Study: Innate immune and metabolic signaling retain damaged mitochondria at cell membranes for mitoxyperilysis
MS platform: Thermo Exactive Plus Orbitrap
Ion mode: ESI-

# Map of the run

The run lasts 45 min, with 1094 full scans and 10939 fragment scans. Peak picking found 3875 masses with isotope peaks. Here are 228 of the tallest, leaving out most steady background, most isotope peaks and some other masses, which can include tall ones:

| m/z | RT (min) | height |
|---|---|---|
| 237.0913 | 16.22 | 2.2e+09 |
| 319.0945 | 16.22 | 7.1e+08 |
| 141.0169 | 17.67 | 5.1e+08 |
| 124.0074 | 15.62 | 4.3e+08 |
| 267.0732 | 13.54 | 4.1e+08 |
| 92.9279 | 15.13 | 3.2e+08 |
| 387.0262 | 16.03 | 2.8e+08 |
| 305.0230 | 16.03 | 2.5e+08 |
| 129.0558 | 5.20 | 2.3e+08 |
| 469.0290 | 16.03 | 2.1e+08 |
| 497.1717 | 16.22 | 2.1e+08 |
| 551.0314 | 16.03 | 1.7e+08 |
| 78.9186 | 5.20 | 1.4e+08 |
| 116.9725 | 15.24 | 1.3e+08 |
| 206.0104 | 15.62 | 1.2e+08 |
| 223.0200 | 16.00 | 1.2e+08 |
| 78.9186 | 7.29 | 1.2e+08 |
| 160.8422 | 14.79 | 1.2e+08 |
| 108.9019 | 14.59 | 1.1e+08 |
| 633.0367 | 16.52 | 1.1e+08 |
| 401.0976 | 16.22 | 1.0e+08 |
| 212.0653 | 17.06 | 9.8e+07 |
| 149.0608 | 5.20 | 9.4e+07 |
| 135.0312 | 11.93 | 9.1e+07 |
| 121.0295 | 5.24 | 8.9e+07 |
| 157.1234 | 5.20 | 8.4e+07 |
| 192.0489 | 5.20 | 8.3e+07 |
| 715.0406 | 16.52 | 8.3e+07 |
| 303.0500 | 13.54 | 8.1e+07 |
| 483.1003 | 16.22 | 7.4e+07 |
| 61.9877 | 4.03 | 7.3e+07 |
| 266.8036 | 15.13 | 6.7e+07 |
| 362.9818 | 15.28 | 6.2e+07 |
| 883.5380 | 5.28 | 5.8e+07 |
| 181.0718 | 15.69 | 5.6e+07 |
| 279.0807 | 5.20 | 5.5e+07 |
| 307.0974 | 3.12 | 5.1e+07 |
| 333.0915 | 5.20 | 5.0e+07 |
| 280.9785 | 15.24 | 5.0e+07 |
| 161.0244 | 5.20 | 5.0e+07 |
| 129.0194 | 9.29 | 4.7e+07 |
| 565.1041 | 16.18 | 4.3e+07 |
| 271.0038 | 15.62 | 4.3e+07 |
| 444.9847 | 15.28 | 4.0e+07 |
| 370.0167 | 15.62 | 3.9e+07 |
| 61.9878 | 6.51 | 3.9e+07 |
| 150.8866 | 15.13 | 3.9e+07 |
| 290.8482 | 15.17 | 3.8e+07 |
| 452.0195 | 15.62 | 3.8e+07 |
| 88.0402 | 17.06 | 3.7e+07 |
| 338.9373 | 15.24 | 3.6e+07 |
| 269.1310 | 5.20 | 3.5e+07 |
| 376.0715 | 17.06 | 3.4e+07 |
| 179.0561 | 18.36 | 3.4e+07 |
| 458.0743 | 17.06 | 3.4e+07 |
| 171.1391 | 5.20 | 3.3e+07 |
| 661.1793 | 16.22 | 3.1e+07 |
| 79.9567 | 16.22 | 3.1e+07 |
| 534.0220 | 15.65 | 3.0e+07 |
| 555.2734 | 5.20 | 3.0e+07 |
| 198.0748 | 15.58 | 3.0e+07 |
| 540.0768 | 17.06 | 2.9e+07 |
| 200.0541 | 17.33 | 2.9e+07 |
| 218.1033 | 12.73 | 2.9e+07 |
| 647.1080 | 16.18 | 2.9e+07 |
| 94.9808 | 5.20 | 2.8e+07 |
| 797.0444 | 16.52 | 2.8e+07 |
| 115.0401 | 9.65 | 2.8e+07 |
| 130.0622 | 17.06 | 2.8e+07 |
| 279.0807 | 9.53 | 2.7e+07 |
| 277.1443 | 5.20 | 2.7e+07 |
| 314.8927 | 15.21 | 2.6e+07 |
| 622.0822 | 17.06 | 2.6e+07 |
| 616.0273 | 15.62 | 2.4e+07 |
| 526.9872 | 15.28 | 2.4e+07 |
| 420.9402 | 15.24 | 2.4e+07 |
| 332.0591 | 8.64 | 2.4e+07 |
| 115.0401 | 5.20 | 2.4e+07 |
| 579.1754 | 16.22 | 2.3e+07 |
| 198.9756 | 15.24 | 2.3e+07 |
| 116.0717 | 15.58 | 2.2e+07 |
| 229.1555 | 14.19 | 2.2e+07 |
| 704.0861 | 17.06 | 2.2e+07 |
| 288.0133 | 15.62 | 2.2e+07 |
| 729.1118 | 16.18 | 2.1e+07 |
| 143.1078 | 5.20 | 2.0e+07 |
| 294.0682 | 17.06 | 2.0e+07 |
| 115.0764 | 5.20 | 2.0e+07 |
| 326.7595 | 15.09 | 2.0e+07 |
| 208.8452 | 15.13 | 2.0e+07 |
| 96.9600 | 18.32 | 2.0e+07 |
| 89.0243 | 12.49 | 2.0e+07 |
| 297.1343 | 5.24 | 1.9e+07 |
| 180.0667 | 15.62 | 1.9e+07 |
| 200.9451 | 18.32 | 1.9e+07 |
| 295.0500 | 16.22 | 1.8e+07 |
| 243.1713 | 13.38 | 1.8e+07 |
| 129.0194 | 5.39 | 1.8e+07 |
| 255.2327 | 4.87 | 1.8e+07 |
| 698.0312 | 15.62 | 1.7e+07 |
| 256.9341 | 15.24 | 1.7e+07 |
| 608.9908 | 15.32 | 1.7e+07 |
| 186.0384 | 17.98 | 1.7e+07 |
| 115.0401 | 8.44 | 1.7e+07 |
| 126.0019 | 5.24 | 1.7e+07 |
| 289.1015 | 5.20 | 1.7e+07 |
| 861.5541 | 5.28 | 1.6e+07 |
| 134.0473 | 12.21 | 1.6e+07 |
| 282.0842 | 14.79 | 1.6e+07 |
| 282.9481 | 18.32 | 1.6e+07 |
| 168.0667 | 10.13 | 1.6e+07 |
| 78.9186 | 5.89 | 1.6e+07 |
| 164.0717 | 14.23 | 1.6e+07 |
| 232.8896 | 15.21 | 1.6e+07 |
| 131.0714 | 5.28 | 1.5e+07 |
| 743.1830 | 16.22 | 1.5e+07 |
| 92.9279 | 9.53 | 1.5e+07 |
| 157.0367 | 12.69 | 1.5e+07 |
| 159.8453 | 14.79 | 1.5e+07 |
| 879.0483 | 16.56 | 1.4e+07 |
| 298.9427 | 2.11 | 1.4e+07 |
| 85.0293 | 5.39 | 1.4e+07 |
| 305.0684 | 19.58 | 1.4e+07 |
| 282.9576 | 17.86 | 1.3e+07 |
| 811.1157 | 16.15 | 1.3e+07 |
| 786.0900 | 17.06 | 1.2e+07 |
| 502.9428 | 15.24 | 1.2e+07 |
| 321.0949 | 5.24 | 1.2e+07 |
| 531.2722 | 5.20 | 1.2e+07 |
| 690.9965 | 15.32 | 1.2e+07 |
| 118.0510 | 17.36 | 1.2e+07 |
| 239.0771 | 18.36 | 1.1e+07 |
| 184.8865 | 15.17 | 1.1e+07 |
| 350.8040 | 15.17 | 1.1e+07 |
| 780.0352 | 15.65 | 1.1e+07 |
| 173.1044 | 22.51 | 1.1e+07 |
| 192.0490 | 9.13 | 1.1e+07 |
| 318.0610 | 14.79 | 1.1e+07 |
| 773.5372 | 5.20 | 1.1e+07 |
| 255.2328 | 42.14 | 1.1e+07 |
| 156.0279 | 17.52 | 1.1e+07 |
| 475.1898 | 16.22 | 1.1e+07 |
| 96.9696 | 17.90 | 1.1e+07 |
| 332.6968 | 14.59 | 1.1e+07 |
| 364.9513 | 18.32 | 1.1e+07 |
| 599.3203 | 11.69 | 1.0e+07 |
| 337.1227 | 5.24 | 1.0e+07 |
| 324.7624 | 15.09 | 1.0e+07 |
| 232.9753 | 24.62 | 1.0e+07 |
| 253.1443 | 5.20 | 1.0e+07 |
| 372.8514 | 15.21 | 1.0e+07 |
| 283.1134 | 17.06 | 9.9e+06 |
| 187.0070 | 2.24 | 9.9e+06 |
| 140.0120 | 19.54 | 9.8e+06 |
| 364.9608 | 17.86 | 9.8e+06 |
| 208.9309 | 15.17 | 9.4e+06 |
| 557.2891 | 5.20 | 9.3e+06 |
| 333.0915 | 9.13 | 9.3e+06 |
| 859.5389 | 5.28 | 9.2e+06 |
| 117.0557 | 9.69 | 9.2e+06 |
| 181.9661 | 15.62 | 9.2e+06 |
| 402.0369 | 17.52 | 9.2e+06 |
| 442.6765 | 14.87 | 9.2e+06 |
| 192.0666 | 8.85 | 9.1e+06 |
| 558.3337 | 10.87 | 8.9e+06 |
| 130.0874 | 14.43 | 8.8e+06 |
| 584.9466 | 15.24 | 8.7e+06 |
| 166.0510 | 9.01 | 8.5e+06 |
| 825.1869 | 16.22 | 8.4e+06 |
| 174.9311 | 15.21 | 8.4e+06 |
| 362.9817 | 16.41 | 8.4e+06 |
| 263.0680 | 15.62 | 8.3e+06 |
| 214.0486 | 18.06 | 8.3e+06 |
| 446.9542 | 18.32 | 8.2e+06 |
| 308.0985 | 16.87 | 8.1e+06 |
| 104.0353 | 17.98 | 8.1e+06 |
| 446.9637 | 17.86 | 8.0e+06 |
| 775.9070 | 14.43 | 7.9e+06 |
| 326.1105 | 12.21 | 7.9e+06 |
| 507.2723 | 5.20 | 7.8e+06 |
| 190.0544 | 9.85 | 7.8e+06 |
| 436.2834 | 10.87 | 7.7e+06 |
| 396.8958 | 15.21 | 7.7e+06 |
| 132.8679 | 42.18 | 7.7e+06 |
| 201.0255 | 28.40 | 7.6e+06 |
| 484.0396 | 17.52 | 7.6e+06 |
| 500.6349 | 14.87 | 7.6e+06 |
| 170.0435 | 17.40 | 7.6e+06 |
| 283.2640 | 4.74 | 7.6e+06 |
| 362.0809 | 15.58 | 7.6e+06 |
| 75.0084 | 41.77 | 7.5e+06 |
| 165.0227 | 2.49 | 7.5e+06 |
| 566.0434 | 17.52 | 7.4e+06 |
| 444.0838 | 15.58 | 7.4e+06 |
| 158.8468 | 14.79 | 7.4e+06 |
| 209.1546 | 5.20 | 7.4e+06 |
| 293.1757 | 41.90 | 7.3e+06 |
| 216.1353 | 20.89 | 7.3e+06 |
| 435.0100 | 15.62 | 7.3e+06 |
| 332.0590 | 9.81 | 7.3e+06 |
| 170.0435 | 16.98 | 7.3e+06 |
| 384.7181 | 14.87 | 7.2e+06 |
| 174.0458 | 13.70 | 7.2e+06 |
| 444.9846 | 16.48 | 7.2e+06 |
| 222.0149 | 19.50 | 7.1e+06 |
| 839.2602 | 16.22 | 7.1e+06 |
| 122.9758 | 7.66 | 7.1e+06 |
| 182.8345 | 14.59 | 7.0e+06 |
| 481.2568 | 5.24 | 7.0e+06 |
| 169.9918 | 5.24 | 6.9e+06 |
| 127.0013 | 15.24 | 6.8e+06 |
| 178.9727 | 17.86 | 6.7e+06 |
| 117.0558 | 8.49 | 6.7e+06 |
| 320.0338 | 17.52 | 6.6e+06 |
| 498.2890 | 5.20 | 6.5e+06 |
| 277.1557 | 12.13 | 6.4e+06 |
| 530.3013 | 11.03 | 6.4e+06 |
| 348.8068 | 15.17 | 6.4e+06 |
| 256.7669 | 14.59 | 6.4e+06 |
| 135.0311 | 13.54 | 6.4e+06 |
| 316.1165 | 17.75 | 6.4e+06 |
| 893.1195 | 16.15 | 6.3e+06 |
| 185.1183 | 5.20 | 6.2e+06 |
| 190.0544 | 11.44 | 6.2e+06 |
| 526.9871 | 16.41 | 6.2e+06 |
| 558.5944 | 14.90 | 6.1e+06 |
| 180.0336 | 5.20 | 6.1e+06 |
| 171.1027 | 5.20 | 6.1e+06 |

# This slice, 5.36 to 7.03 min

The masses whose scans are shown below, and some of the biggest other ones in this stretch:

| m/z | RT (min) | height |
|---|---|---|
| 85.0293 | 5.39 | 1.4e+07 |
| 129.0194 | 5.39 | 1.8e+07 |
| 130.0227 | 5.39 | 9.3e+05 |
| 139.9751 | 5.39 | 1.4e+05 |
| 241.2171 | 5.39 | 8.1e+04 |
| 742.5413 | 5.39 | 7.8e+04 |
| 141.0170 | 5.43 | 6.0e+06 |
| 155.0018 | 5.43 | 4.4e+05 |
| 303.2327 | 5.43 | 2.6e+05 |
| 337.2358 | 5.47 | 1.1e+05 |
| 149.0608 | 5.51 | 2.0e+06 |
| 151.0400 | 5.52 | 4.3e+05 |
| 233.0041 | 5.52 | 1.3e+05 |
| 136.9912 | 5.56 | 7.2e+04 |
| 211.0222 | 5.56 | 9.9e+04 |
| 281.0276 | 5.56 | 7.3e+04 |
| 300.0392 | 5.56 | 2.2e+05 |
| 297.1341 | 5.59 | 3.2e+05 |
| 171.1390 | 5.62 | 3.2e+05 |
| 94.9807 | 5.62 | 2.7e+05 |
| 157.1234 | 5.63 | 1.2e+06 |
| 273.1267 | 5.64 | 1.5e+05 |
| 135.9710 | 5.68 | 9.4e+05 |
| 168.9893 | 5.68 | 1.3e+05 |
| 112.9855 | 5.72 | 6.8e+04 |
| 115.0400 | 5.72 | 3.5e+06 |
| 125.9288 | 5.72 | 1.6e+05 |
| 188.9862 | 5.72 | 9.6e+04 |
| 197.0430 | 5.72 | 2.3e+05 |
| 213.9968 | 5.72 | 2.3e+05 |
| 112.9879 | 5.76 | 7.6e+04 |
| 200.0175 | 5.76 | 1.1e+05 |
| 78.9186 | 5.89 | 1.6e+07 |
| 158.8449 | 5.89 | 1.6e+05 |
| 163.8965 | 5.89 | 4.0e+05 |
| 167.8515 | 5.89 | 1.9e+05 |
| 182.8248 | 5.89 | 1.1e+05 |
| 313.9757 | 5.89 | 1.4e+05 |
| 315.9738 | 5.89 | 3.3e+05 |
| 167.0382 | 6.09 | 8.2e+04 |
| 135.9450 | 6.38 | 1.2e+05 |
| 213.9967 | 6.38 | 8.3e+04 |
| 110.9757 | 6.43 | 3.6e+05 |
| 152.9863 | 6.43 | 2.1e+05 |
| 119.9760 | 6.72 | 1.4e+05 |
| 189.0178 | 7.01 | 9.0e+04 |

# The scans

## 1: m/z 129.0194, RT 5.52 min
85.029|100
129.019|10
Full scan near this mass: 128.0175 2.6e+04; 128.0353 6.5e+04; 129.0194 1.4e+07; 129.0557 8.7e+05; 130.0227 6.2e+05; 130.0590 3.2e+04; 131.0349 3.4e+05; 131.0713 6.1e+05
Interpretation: Likely formula C5H6O4 ([M-H]-, ion C5H5O4-). (p = 0.99).
Candidates for C5H6O4 [M-H]-, with the chance of each:
- Itaconic acid, C=C(CC(=O)O)C(=O)O (0.20)
- 3-hydroxy-4-oxopent-2-enoic acid, CC(=O)C(O)=CC(=O)O (0.04)
- none of these (0.76)
Peak assignments:
- 85.029 C4H5O2- loss of CO2
- 129.019 C5H5O4- (precursor)

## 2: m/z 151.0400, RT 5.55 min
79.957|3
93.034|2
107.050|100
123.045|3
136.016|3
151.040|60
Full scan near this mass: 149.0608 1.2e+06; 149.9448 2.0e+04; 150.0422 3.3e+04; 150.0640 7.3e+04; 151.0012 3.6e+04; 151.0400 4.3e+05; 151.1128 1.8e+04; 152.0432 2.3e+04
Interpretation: Likely formula C8H8O3 ([M-H]-, ion C8H7O3-). (p = 0.99).
Candidates for C8H8O3 [M-H]-, with the chance of each:
- 4-hydroxyphenylacetic acid, O=C(O)Cc1ccc(O)cc1 (0.19)
- Mandelic acid, O=C(O)C(O)c1ccccc1 (0.03)
- none of these (0.78)
Peak assignments:
- 107.050 C7H7O- loss of CO2
- 151.040 C8H7O3- (precursor)

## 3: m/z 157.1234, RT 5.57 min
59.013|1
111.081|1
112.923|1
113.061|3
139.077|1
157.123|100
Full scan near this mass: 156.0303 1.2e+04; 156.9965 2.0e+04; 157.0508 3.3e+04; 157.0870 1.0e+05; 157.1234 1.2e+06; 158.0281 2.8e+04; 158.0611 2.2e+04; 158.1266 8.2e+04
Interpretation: Likely formula C9H18O2 ([M-H]-, ion C9H17O2-). (p = 0.90).
Candidates for C9H18O2 [M-H]-, with the chance of each:
- Heptyl acetate, CCCCCCCOC(C)=O (0.11)
- none of these (0.89)
Peak assignments:
- 59.013 C2H3O2- loss of C7H14
- 111.081 C7H11O- loss of C2H6O
- 113.061 C6H9O2- loss of C3H8
- 157.123 C9H17O2- (precursor)

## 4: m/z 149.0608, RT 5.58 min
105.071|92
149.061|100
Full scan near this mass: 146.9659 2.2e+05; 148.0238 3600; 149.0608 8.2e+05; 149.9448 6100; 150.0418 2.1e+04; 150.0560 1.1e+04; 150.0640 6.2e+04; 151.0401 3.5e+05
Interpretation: Likely formula C9H10O2 ([M-H]-, ion C9H9O2-). (p = 0.93).
Peak assignments:
- 105.071 C8H9- loss of CO2
- 149.061 C9H9O2- (precursor)

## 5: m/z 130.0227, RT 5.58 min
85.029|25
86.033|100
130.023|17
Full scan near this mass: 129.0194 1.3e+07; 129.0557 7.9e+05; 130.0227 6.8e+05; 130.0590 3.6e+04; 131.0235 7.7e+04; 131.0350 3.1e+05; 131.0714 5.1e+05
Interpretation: Ion formula C5H5O4-; adduct and structure open. The selected precursor is its M+1 isotope peak.

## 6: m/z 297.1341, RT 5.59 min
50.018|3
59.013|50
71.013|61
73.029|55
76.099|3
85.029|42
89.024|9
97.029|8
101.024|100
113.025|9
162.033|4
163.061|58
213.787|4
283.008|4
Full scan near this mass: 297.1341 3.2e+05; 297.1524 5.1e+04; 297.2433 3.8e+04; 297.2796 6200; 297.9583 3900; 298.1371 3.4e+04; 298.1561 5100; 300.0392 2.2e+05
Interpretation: Likely formula C15H22O6 ([M-H]-, ion C15H21O6-). (p = 0.98).
Peak assignments:
- 59.013 C2H3O2-
- 71.013 C3H3O2-
- 73.029 C3H5O2-
- 85.029 C4H5O2-
- 89.024 C3H5O3-
- 97.029 C5H5O2-
- 101.024 C4H5O3- loss of C11H16O3
- 113.025 C5H5O3- loss of C10H16O3
- 163.061 C6H11O5- loss of C9H10O

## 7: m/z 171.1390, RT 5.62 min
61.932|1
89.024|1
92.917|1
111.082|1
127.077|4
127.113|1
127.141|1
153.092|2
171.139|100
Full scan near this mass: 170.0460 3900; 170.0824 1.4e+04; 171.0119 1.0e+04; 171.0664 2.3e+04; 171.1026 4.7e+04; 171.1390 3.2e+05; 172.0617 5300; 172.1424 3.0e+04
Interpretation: Ion formula probably C10H19O2-. This scan alone may not settle the call. (p = 0.79).
Peak assignments:
- 111.082 C7H11O- loss of C3H8O
- 127.077 C7H11O2- loss of C3H8
- 127.113 C8H15O- loss of C2H4O
- 171.139 C10H19O2- (precursor)

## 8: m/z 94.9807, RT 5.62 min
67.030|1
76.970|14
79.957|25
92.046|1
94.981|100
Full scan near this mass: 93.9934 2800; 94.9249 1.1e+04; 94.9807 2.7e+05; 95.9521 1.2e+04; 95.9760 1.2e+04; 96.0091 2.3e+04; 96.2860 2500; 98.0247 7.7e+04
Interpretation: Likely formula CH4O3S ([M-H]-, ion CH3O3S-). (p = 0.99).
Candidates for CH4O3S [M-H]-, with the chance of each:
- Methanesulfonic acid, CS(=O)(=O)O (0.46)
- O=[SH](O)=CO (0.03)
- none of these (0.51)
Peak assignments:
- 76.970 CHO2S- loss of H2O
- 94.981 CH3O3S- (precursor)

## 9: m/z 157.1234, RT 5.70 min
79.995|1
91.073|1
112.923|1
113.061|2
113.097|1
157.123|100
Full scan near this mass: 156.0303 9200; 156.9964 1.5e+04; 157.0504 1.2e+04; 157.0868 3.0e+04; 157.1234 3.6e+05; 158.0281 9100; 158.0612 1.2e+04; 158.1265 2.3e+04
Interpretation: Likely formula C9H18O2 ([M-H]-, ion C9H17O2-).

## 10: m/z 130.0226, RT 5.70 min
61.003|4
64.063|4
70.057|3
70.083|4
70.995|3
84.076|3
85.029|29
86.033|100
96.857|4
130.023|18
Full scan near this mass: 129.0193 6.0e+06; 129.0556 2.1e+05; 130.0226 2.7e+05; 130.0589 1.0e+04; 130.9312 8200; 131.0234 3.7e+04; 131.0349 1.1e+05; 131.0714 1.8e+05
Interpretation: Ion formula C5H5O4-; adduct and structure open. The selected precursor is its M+1 isotope peak.

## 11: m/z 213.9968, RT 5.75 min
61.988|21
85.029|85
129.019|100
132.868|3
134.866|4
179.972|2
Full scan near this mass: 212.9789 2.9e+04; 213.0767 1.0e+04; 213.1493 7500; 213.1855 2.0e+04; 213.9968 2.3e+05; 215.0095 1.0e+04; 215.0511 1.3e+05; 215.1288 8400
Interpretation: No formula scored well. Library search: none.

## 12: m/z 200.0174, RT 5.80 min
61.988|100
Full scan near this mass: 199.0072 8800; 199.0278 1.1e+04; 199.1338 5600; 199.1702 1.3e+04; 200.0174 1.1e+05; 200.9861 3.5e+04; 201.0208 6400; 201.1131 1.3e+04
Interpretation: Likely inorganic or metal-containing ion. (p = 0.65)

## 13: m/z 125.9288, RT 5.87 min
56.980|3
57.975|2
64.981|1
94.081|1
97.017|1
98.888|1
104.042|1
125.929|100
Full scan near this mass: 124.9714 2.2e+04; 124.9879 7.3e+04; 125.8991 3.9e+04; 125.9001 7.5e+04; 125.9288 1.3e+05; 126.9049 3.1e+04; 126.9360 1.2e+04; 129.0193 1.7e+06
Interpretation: Likely inorganic or metal-containing ion. (p = 0.65) The spectrum may be mixed.

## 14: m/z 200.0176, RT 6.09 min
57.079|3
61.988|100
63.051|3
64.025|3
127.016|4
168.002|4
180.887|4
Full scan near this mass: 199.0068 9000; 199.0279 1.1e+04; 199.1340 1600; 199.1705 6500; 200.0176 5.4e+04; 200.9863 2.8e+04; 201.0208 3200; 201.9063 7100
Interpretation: Formula candidates: C5H5F3NO4-, score 0.34. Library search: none.

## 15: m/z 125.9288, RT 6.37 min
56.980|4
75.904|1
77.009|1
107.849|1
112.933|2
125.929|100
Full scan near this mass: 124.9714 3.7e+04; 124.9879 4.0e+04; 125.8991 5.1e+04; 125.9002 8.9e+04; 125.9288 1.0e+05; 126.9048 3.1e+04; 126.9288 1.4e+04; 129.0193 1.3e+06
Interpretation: Likely inorganic or metal-containing ion. (p = 0.65) The spectrum may be mixed.

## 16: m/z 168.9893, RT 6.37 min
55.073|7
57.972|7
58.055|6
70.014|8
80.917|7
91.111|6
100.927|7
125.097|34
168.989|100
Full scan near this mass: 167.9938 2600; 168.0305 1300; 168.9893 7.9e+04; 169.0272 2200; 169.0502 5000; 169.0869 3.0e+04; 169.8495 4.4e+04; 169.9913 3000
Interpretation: Losses from the precursor: C5H8 to 100.927. No formula scored well. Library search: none.

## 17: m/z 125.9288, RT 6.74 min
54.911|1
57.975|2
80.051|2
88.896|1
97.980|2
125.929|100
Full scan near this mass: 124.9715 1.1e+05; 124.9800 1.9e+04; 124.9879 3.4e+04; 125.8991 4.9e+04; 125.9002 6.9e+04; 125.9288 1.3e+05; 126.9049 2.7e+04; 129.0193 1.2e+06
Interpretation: Likely inorganic or metal-containing ion. (p = 0.65) The spectrum may be mixed.

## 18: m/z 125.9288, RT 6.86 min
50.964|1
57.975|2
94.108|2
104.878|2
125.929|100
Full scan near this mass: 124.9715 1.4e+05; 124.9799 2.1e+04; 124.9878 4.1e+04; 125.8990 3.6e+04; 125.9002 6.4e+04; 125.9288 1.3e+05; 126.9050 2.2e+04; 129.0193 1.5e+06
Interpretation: Likely inorganic or metal-containing ion. (p = 0.65)

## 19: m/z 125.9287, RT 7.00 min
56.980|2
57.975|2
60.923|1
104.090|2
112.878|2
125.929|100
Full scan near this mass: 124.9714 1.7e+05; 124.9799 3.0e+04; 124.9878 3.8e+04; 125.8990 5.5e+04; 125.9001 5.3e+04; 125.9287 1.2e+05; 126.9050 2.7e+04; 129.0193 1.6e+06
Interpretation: Likely inorganic or metal-containing ion. (p = 0.65)

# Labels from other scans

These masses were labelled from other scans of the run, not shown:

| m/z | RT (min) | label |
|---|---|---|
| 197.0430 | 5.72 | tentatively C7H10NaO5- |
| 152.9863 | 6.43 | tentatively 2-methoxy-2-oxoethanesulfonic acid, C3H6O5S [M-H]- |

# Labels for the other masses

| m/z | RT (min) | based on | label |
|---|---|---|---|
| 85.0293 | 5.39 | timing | probably an in-source fragment of the molecule that gives 129.0194 (C5H6O4) |
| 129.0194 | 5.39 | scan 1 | probably C5H6O4 [M-H]- |
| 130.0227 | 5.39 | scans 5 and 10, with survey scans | probably an isotope peak of 129.0194 |
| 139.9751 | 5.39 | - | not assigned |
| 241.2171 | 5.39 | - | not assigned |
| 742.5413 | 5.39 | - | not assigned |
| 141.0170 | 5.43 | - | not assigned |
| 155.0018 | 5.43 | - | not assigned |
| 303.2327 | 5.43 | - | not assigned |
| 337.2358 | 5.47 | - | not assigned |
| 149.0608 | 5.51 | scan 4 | probably C9H10O2 [M-H]- |
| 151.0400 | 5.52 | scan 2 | probably C8H8O3 [M-H]- |
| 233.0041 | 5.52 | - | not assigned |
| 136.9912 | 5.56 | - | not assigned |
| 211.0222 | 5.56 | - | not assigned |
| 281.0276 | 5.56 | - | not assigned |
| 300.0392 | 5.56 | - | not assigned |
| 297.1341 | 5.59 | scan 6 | probably C15H22O6 [M-H]- |
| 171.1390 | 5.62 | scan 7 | tentatively C10H19O2- |
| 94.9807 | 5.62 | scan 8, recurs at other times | probably CH4O3S [M-H]- (perhaps background, or a peak's tail) |
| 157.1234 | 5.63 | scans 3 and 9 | probably C9H18O2 [M-H]- |
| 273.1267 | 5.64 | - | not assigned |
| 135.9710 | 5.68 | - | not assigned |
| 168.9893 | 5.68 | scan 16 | not assigned |
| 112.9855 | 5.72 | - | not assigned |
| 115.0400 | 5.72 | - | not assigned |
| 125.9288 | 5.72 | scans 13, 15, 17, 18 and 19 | probably an inorganic or metal-containing ion |
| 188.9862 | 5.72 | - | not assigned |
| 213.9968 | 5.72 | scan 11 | not assigned |
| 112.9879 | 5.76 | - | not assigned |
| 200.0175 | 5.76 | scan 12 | probably an inorganic or metal-containing ion |
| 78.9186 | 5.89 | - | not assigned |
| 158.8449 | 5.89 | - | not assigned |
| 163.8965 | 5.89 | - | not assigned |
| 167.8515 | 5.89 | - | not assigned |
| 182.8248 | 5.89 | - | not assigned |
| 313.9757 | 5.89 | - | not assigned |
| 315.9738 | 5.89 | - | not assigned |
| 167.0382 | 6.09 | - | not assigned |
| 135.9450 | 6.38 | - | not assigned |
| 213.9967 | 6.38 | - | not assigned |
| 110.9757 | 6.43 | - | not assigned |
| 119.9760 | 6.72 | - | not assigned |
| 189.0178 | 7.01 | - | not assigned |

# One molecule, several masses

- At 5.39 min, 2 masses probably come from one molecule, C5H6O4: 129.0194 [M-H]- and 85.0293 fragment.